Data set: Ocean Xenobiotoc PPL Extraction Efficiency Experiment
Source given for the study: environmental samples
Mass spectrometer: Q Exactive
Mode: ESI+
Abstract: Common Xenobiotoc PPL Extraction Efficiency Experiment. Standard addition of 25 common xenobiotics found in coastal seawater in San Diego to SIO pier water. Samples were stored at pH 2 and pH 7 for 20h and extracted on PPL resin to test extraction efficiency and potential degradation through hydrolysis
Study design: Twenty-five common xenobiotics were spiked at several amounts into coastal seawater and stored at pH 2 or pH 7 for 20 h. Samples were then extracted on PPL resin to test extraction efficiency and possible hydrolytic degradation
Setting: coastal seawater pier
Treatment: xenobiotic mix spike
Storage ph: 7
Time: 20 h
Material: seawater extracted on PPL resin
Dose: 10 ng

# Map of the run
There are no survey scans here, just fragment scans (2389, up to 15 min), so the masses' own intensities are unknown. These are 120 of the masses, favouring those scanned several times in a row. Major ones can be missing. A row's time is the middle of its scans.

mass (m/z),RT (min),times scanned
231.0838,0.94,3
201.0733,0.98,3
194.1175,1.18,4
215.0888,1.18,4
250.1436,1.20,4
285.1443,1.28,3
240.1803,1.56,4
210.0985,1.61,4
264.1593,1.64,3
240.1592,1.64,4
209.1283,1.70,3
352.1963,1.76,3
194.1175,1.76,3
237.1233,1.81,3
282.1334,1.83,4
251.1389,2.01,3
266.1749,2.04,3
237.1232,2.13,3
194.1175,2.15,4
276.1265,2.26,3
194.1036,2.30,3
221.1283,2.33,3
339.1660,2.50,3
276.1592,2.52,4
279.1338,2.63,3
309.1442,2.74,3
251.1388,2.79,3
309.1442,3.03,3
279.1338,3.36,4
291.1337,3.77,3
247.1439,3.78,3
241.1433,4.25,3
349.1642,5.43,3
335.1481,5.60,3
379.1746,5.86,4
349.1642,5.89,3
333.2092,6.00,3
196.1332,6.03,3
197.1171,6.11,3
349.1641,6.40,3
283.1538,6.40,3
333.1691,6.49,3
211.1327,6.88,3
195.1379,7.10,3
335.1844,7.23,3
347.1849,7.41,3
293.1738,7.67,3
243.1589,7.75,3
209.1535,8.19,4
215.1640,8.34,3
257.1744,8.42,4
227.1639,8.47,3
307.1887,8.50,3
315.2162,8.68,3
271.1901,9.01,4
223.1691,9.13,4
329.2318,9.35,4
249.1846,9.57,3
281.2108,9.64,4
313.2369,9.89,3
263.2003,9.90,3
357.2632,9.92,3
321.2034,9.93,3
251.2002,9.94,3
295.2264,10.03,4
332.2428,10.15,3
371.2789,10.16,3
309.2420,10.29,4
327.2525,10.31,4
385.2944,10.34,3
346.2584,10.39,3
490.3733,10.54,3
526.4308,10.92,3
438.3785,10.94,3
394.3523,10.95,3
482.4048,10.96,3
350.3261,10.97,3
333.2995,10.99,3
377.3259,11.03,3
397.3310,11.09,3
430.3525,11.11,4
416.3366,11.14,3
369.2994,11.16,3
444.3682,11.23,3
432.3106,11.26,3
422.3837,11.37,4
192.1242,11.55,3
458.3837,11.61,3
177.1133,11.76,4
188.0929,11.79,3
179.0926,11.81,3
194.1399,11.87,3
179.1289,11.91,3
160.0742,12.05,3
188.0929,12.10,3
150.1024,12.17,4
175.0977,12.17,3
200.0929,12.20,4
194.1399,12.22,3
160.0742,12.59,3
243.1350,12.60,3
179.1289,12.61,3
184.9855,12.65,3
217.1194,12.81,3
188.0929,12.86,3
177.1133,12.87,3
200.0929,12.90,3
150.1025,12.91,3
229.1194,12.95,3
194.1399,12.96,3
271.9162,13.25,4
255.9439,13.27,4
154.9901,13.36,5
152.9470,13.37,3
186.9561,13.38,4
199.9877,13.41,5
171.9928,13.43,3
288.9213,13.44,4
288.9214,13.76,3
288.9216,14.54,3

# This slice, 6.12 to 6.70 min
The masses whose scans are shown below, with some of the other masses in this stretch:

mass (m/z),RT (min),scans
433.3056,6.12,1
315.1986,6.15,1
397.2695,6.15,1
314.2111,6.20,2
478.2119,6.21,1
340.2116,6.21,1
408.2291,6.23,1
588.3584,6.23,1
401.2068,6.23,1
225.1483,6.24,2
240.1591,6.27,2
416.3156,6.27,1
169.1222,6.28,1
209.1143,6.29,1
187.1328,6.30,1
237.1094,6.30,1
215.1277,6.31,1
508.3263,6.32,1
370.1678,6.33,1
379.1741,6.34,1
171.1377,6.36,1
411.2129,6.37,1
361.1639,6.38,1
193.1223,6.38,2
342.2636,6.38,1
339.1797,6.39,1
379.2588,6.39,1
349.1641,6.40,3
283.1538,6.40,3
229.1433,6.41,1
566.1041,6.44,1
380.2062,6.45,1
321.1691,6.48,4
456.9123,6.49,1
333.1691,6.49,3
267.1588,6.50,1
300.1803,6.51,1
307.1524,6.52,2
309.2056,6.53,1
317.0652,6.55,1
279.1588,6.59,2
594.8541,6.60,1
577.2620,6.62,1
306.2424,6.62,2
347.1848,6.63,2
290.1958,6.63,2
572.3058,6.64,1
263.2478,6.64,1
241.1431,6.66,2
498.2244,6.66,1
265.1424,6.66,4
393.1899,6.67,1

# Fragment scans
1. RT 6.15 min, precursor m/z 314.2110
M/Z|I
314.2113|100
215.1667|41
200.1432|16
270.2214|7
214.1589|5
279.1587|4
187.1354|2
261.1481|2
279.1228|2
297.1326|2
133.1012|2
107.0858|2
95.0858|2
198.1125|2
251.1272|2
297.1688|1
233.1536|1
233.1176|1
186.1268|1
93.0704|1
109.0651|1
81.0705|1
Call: Ion C20H28NO2+, likely [M+H]+ of C20H27NO2; structure open.
Peaks:
m/z 314.2113 C20H28NO2+ precursor
m/z 270.2214 C19H28N+ loss of CO2
m/z 215.1667 C15H21N+•
m/z 214.1589 C15H20N+
m/z 200.1432 C14H18N+
m/z 107.0858 C8H11+
m/z 95.0858 C7H11+

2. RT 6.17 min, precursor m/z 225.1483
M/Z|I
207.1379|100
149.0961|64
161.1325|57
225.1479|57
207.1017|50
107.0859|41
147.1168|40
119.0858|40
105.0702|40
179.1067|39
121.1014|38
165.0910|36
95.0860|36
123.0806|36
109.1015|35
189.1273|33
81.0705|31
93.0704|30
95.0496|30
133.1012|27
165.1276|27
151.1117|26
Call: Level 3: related to the [M+H]+ ion of 7-methylidene-10-oxo-4-propan-2-ylundec-5-enoic acid, C=C(C=CC(CCC(=O)O)C(C)C)CCC(C)=O, with -C2H4 (-28.0313 Da). Likely C13H20O3, observed as [M+H]+. The formula is firmer than the structure.
Peaks:
m/z 225.1479 C13H21O3+ precursor
m/z 207.1379 C13H19O2+ loss of H2O
m/z 189.1273 C13H17O+ loss of 2 H2O
m/z 179.1067 C11H15O2+ loss of C2H6O
m/z 165.1276 C11H17O+ loss of C2H4O2
m/z 165.0910 C10H13O2+ loss of C3H8O
m/z 161.1325 C12H17+ loss of CH2O2 + H2O
m/z 149.0961 C10H13O+ loss of C3H8O2
m/z 147.1168 C11H15+ loss of C2H6O3
m/z 123.0806 C8H11O+
m/z 119.0858 C9H11+
m/z 109.1015 C8H13+
m/z 107.0859 C8H11+
m/z 105.0702 C8H9+
m/z 95.0860 C7H11+
m/z 95.0496 C6H7O+
m/z 93.0704 C7H9+
m/z 81.0705 C6H9+

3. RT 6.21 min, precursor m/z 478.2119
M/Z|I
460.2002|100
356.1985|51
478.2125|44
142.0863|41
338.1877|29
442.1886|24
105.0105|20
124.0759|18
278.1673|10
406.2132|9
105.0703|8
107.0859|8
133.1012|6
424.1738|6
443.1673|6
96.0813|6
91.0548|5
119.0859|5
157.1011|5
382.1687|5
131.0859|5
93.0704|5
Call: Small ions: 157.1011 C12H13+, 142.0863 C7H12NO2+, 131.0859 C10H11+, 124.0759 C7H10NO+, 119.0859 C9H11+, 107.0859 C8H11+, 105.0703 C8H9+, 96.0813 C6H10N+, 93.0704 C7H9+, 91.0548 C7H7+.

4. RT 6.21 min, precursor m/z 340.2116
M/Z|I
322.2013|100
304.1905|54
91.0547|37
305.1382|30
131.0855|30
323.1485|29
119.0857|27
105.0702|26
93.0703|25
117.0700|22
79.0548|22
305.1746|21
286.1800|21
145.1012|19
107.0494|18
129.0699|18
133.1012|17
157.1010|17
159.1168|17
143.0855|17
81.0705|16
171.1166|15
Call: Composition C18H30NO5+; not identified further.
Peaks:
m/z 322.2013 C18H28NO4+ loss of H2O
m/z 305.1746 C18H25O4+ loss of H2O + NH3
m/z 304.1905 C18H26NO3+ loss of 2 H2O
m/z 286.1800 C18H24NO2+ loss of 3 H2O
m/z 171.1166 C13H15+
m/z 159.1168 C12H15+
m/z 157.1010 C12H13+
m/z 145.1012 C11H13+
m/z 143.0855 C11H11+
m/z 131.0855 C10H11+
m/z 129.0699 C10H9+
m/z 119.0857 C9H11+
m/z 117.0700 C9H9+
m/z 107.0494 C7H7O+
m/z 105.0702 C8H9+
m/z 93.0703 C7H9+
m/z 91.0547 C7H7+
m/z 81.0705 C6H9+
m/z 79.0548 C6H7+

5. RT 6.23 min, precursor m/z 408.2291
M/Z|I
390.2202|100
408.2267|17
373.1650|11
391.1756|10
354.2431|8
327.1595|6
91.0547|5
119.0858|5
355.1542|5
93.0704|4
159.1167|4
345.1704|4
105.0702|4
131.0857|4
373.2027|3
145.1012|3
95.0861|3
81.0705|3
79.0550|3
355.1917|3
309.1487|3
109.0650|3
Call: Precursor loses H2O to 390.2202. Small ions: 119.0858 C9H11+, 91.0547 C7H7+. Ranked ion formulas (unconfirmed): C23H35ClNO3+, score 0.19.

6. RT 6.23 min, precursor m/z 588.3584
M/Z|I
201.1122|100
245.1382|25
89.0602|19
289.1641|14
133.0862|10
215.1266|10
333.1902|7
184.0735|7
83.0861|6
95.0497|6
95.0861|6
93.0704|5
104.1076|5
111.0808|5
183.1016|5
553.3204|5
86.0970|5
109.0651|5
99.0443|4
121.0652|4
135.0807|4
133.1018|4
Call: Ion C26H54NO13+, likely [M+NH4]+ of C26H50O13; structure open.
Peaks:
m/z 245.1382 C12H21O5+
m/z 201.1122 C10H17O4+
m/z 183.1016 C10H15O3+
m/z 135.0807 C9H11O+
m/z 121.0652 C8H9O+
m/z 111.0808 C7H11O+
m/z 109.0651 C7H9O+
m/z 99.0443 C5H7O2+
m/z 95.0861 C7H11+
m/z 95.0497 C6H7O+
m/z 93.0704 C7H9+
m/z 89.0602 C4H9O2+
m/z 83.0861 C6H11+
Candidates for C26H50O13 [M+NH4]+, with the chance of each:
O=C(CCCCCCC(=O)OCCOCCOCCOCCOCCO)OCCOCCOCCOCCO (in silico) (19%)
something else (81%)

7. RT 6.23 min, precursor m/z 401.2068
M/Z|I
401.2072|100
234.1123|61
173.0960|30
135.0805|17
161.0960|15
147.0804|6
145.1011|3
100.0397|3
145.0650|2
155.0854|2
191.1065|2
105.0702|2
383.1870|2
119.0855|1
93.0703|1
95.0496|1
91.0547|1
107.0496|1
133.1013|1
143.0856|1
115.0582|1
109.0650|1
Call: Ion C22H29N2O5+, likely [M+H]+ of C22H28N2O5; structure open.
Peaks:
m/z 401.2072 C22H29N2O5+ precursor
m/z 234.1123 C13H16NO3+
m/z 173.0960 C12H13O+
m/z 161.0960 C11H13O+
m/z 147.0804 C10H11O+
m/z 145.1011 C11H13+
m/z 135.0805 C9H11O+
m/z 100.0397 C4H6NO2+
Candidates for C22H28N2O5 [M+H]+, with the chance of each:
CC(Cc1ccc(OCC2CNC(=O)O2)cc1)NCC(O)COc1ccccc1 (in silico) (20%)
something else (80%)

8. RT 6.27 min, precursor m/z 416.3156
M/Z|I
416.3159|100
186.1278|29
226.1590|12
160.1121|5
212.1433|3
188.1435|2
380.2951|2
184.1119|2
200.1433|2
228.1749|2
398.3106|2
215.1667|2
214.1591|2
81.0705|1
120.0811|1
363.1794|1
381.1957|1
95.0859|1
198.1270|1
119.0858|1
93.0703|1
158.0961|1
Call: Composition C26H42NO3+; not identified further.
Peaks:
m/z 416.3159 C26H42NO3+ precursor
m/z 380.2951 C26H38NO+ loss of 2 H2O
m/z 228.1749 C16H22N+
m/z 226.1590 C16H20N+
m/z 214.1591 C15H20N+
m/z 212.1433 C15H18N+
m/z 200.1433 C14H18N+
m/z 188.1435 C13H18N+
m/z 186.1278 C13H16N+
m/z 184.1119 C13H14N+
m/z 160.1121 C11H14N+
m/z 81.0705 C6H9+

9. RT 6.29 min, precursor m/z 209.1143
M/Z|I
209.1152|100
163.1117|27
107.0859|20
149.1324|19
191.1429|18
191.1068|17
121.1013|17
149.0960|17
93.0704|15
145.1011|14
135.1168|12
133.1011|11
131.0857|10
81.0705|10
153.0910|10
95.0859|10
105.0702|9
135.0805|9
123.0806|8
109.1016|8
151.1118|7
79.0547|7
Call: Ion formula probably C10H18NaO3+.
Peaks:
m/z 209.1152 C10H18NaO3+ precursor
m/z 153.0910 C9H13O2+
m/z 151.1118 C10H15O+
m/z 149.0960 C10H13O+
m/z 135.1168 C10H15+
m/z 135.0805 C9H11O+
m/z 131.0857 C10H11+
m/z 123.0806 C8H11O+
m/z 109.1016 C8H13+
m/z 107.0859 C8H11+
m/z 105.0702 C8H9+
m/z 95.0859 C7H11+
m/z 93.0704 C7H9+
m/z 81.0705 C6H9+
m/z 79.0547 C6H7+

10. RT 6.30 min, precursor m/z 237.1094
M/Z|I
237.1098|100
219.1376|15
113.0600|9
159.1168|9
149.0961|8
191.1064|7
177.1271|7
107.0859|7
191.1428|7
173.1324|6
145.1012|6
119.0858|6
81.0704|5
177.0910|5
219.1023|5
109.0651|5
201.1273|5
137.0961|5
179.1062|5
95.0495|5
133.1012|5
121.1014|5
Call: Ion formula probably C11H18NaO4+.
Peaks:
m/z 237.1098 C11H18NaO4+ precursor
m/z 179.1062 C11H15O2+
m/z 177.0910 C11H13O2+
m/z 149.0961 C10H13O+
m/z 145.1012 C11H13+
m/z 137.0961 C9H13O+
m/z 119.0858 C9H11+
m/z 113.0600 C6H9O2+
m/z 109.0651 C7H9O+
m/z 107.0859 C8H11+
m/z 95.0495 C6H7O+
m/z 81.0704 C6H9+

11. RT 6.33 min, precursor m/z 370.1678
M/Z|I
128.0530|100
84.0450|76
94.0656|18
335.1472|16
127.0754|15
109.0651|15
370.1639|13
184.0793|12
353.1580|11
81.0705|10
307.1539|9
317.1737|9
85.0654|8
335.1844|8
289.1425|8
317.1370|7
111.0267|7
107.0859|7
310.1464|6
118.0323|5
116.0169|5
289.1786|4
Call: Ion C18H28NO5S+, likely [M+H]+ of C18H27NO5S; structure open. A better scan would help confirm this.
Peaks:
m/z 307.1539 C17H23O5+ loss of CH5NS
m/z 184.0793 C9H14NOS+
m/z 128.0530 C6H10NS+
m/z 127.0754 C7H11O2+
m/z 118.0323 C4H8NOS+
m/z 116.0169 C4H6NOS+
m/z 111.0267 C6H7S+
m/z 109.0651 C7H9O+
m/z 107.0859 C8H11+
m/z 94.0656 C6H8N+
m/z 85.0654 C5H9O+
m/z 84.0450 C4H6NO+
m/z 81.0705 C6H9+

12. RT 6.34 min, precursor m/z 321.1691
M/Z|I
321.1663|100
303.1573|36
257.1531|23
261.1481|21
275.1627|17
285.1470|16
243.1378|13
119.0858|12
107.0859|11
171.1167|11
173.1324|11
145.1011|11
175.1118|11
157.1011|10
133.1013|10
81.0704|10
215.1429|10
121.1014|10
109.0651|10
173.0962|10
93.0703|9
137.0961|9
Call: Precursor loses C2H4O2 to 261.1481, CH2O2 + H2O to 257.1531, C6H10O4 to 175.1118. Small ions: 173.1324 C13H17+, 171.1167 C13H15+, 157.1011 C12H13+, 145.1011 C11H13+, 137.0961 C9H13O+, 119.0858 C9H11+, 109.0651 C7H9O+, 107.0859 C8H11+, 93.0703 C7H9+, 81.0704 C6H9+.

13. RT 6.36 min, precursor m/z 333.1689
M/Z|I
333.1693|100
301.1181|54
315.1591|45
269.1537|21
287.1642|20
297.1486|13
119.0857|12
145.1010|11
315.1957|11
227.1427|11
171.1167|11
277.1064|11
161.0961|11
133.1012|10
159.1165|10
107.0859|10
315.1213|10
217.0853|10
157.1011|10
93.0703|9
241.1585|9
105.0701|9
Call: Composition C19H25O5+; not identified further. A better scan would help confirm this.
Peaks:
m/z 333.1693 C19H25O5+ precursor
m/z 315.1591 C19H23O4+ loss of H2O
m/z 297.1486 C19H21O3+ loss of 2 H2O
m/z 287.1642 C18H23O3+ loss of CH2O2
m/z 269.1537 C18H21O2+ loss of CH2O2 + H2O
m/z 241.1585 C17H21O+ loss of C2H4O4
m/z 227.1427 C16H19O+
m/z 171.1167 C13H15+
m/z 161.0961 C11H13O+
m/z 159.1165 C12H15+
m/z 157.1011 C12H13+
m/z 145.1010 C11H13+
m/z 119.0857 C9H11+
m/z 107.0859 C8H11+
m/z 105.0701 C8H9+
m/z 93.0703 C7H9+

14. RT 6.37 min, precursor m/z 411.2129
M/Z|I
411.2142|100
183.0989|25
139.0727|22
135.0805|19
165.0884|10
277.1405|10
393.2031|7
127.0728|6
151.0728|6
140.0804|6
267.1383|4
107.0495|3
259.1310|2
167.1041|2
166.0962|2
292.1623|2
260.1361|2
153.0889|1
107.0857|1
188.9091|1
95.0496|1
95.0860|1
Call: Ion C21H27N6O3+, likely [M+H]+ of C21H26N6O3; structure open.
Peaks:
m/z 411.2142 C21H27N6O3+ precursor
m/z 393.2031 C21H25N6O2+ loss of H2O
m/z 277.1405 C12H17N6O2+
m/z 259.1310 C12H15N6O+
m/z 183.0989 C6H11N6O+
m/z 167.1041 C6H11N6+
m/z 165.0884 C6H9N6+
m/z 135.0805 C9H11O+
m/z 107.0857 C8H11+
m/z 107.0495 C7H7O+
m/z 95.0496 C6H7O+
Candidates for C21H26N6O3 [M+H]+, with the chance of each:
CC(C)(c1ccc(O)cc1)c1ccc(OCC(O)CNc2nc(N)nc(N)n2)cc1 (in silico) (21%)
something else (79%)

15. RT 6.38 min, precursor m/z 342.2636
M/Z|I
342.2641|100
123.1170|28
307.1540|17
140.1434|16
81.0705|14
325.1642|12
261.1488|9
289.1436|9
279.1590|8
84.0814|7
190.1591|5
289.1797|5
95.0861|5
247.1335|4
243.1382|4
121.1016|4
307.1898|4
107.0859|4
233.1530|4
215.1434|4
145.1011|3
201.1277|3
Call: Composition C19H36NO4+; not identified further.
Peaks:
m/z 342.2641 C19H36NO4+ precursor
m/z 145.1011 C11H13+
m/z 140.1434 C9H18N+
m/z 123.1170 C9H15+
m/z 107.0859 C8H11+
m/z 95.0861 C7H11+
m/z 84.0814 C5H10N+
m/z 81.0705 C6H9+

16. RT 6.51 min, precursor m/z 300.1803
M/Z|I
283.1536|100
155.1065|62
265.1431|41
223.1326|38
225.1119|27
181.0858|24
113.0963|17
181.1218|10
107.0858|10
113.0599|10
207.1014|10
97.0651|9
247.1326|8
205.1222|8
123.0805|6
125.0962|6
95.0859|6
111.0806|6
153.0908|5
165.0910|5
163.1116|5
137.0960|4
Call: Ion C15H26NO5+, likely [M+NH4]+ of C15H22O5; structure open.
Peaks:
m/z 283.1536 C15H23O5+ loss of NH3
m/z 265.1431 C15H21O4+ loss of H2O + NH3
m/z 247.1326 C15H19O3+ loss of 2 H2O + NH3
m/z 225.1119 C12H17O4+ loss of C3H9NO
m/z 223.1326 C13H19O3+ loss of C2H7NO2
m/z 207.1014 C12H15O3+
m/z 205.1222 C13H17O2+
m/z 181.1218 C11H17O2+
m/z 181.0858 C10H13O3+
m/z 165.0910 C10H13O2+
m/z 163.1116 C11H15O+
m/z 155.1065 C9H15O2+
m/z 153.0908 C9H13O2+
m/z 137.0960 C9H13O+
m/z 125.0962 C8H13O+
m/z 123.0805 C8H11O+
m/z 113.0963 C7H13O+
m/z 113.0599 C6H9O2+
m/z 111.0806 C7H11O+
m/z 107.0858 C8H11+
m/z 97.0651 C6H9O+
m/z 95.0859 C7H11+

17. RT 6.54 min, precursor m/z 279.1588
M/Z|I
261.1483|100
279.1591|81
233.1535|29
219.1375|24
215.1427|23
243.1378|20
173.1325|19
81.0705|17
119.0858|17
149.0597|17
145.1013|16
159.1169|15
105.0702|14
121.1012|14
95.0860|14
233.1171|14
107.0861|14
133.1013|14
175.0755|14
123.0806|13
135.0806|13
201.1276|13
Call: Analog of parthenolide (C=C1C(=O)OC2C1CCC(C)=CCCC1(C)OC21); mass difference +30.0106, +CH2O. Ion C16H23O4+, neutral C16H22O4. The scaffold is a hypothesis.
Peaks:
m/z 279.1591 C16H23O4+ precursor
m/z 261.1483 C16H21O3+ loss of H2O
m/z 243.1378 C16H19O2+ loss of 2 H2O
m/z 233.1535 C15H21O2+ loss of CH2O2
m/z 233.1171 C14H17O3+ loss of C2H6O
m/z 219.1375 C14H19O2+ loss of C2H4O2
m/z 215.1427 C15H19O+ loss of CH2O2 + H2O
m/z 201.1276 C14H17O+ loss of C2H6O3
m/z 175.0755 C11H11O2+
m/z 159.1169 C12H15+
m/z 145.1013 C11H13+
m/z 135.0806 C9H11O+
m/z 123.0806 C8H11O+
m/z 119.0858 C9H11+
m/z 107.0861 C8H11+
m/z 105.0702 C8H9+
m/z 95.0860 C7H11+
m/z 81.0705 C6H9+

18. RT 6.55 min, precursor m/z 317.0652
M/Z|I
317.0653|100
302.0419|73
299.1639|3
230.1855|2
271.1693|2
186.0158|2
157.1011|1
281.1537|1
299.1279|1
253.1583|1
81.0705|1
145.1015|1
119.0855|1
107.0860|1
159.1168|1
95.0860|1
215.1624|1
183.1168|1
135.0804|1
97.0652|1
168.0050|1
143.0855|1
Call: Composition C16H13O7+; not identified further.
Peaks:
m/z 317.0653 C16H13O7+ precursor
m/z 302.0419 C15H10O7+•

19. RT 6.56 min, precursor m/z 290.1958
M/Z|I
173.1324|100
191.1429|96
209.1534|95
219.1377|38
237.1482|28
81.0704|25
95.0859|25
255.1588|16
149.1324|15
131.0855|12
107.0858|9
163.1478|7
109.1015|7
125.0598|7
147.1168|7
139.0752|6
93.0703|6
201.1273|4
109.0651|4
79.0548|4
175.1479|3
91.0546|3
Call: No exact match. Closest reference: 2-(6-hydroxyhexyl)-3-methylidenebutanedioic acid, C=C(C(=O)O)C(CCCCCCO)C(=O)O ([M+NH4]+ 248.1492), shifted by +42.0470 (+C3H6). Likely C14H24O5, observed as [M+NH4]+. Treat the relationship as a lead only.
Peaks:
m/z 255.1588 C14H23O4+ loss of H2O + NH3
m/z 237.1482 C14H21O3+ loss of 2 H2O + NH3
m/z 219.1377 C14H19O2+
m/z 209.1534 C13H21O2+
m/z 201.1273 C14H17O+
m/z 191.1429 C13H19O+
m/z 175.1479 C13H19+
m/z 173.1324 C13H17+
m/z 163.1478 C12H19+
m/z 149.1324 C11H17+
m/z 147.1168 C11H15+
m/z 131.0855 C10H11+
m/z 125.0598 C7H9O2+
m/z 109.0651 C7H9O+
m/z 107.0858 C8H11+
m/z 95.0859 C7H11+
m/z 93.0703 C7H9+
m/z 91.0546 C7H7+
m/z 81.0704 C6H9+
m/z 79.0548 C6H7+

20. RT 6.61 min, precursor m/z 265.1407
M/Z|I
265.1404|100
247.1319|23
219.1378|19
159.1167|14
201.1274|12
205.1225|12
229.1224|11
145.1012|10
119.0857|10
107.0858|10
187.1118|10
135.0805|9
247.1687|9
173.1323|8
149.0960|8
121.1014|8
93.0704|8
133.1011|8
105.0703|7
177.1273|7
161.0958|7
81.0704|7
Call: Ion formula probably C13H22NaO4+. This spectrum alone may not be enough to confirm it.
Peaks:
m/z 265.1404 C13H22NaO4+ precursor
m/z 247.1319 C13H20NaO3+ loss of H2O
m/z 205.1225 C13H17O2+
m/z 187.1118 C13H15O+
m/z 177.1273 C12H17O+
m/z 173.1323 C13H17+
m/z 161.0958 C11H13O+
m/z 159.1167 C12H15+
m/z 149.0960 C10H13O+
m/z 145.1012 C11H13+
m/z 135.0805 C9H11O+
m/z 119.0857 C9H11+
m/z 107.0858 C8H11+
m/z 105.0703 C8H9+
m/z 93.0704 C7H9+
m/z 81.0704 C6H9+

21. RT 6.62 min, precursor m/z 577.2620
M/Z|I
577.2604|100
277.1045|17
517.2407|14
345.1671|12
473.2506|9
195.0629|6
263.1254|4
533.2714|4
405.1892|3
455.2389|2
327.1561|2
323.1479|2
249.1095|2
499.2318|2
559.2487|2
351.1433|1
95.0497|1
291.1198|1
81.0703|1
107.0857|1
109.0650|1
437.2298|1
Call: Ion C28H42NaO11+, likely [M+Na]+ of C28H42O11; structure open.
Peaks:
m/z 577.2604 C28H42NaO11+ precursor
m/z 517.2407 C26H38NaO9+ loss of C2H4O2
m/z 499.2318 C26H36NaO8+ loss of C2H6O3
m/z 473.2506 C25H38NaO7+
m/z 437.2298 C25H34NaO5+
m/z 405.1892 C20H30NaO7+
m/z 345.1671 C18H26NaO5+
m/z 323.1479 C15H24NaO6+
m/z 277.1045 C13H18NaO5+
m/z 263.1254 C13H20NaO4+
m/z 249.1095 C12H18NaO4+
m/z 195.0629 C8H12NaO4+
m/z 109.0650 C7H9O+
m/z 107.0857 C8H11+
m/z 95.0497 C6H7O+
m/z 81.0703 C6H9+

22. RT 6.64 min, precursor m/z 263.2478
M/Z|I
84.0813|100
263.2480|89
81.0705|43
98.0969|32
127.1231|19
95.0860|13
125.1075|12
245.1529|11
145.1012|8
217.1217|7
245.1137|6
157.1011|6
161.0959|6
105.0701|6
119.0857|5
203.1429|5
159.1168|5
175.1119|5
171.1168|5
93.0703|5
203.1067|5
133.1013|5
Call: Composition C17H31N2+; not identified further.
Peaks:
m/z 263.2480 C17H31N2+ precursor
m/z 127.1231 C7H15N2+
m/z 125.1075 C7H13N2+
m/z 119.0857 C9H11+
m/z 105.0701 C8H9+
m/z 98.0969 C6H12N+
m/z 95.0860 C7H11+
m/z 93.0703 C7H9+
m/z 84.0813 C5H10N+
m/z 81.0705 C6H9+

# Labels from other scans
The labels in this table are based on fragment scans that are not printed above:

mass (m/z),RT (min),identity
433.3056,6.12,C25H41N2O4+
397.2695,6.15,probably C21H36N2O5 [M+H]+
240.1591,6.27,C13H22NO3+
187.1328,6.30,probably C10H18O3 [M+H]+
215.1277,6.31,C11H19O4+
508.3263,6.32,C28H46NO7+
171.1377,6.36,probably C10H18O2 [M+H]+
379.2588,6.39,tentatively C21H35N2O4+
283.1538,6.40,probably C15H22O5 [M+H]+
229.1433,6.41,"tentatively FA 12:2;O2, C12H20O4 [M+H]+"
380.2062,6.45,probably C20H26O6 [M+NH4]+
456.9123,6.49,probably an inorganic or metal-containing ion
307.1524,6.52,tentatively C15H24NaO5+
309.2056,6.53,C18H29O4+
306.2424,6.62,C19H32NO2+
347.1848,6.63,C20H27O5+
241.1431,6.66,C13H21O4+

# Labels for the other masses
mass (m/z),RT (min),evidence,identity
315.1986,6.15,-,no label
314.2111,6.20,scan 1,probably C20H27NO2 [M+H]+
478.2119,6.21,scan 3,no label
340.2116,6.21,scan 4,C18H30NO5+
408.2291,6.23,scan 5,no label
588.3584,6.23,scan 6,"probably C26H50O13 [M+NH4]+, in a PEG-type series, so probably a contaminant"
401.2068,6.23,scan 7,probably C22H28N2O5 [M+H]+
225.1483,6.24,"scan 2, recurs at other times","probably C13H20O3 [M+H]+ (perhaps background, or a peak's tail)"
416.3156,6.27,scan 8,C26H42NO3+
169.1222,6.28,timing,probably [M+H-H2O]+ of the molecule that gives 187.1328 (C10H18O3)
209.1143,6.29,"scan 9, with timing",probably [M+Na]+ of the molecule that gives 187.1328 (C10H18O3)
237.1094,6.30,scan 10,tentatively C11H18NaO4+
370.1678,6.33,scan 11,probably C18H27NO5S [M+H]+
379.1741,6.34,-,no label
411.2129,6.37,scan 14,probably C21H26N6O3 [M+H]+
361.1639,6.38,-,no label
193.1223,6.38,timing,probably [M+H-2H2O]+ of the molecule that gives 229.1433 (tentatively FA 12:2;O2)
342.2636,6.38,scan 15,C19H36NO4+
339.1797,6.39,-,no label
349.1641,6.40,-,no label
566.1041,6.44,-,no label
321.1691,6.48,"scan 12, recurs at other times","no label (perhaps background, or a peak's tail)"
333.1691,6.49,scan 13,probably C19H25O5+
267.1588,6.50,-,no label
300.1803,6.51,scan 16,probably C15H22O5 [M+NH4]+
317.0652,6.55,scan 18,C16H13O7+
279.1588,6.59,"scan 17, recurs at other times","C16H23O4+ (perhaps background, or a peak's tail)"
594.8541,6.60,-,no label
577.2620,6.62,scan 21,probably C28H42O11 [M+Na]+
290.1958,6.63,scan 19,probably C14H24O5 [M+NH4]+
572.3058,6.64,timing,probably [M+NH4]+ of the molecule that gives 577.2620 (C28H42O11)
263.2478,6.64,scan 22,C17H31N2+
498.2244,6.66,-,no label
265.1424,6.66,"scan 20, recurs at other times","tentatively C13H22NaO4+ (perhaps background, or a peak's tail)"
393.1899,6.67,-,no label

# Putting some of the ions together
- At 6.30 min, 3 masses probably come from one molecule, C10H18O3: 187.1328 [M+H]+, 209.1143 [M+Na]+ and 169.1222 [M+H-H2O]+.
- At 6.41 min, 2 masses probably come from one molecule, tentatively FA 12:2;O2 (C12H20O4): 229.1433 [M+H]+ and 193.1223 [M+H-2H2O]+.
- At 6.62 min, 2 masses probably come from one molecule, C28H42O11: 577.2620 [M+Na]+ and 572.3058 [M+NH4]+.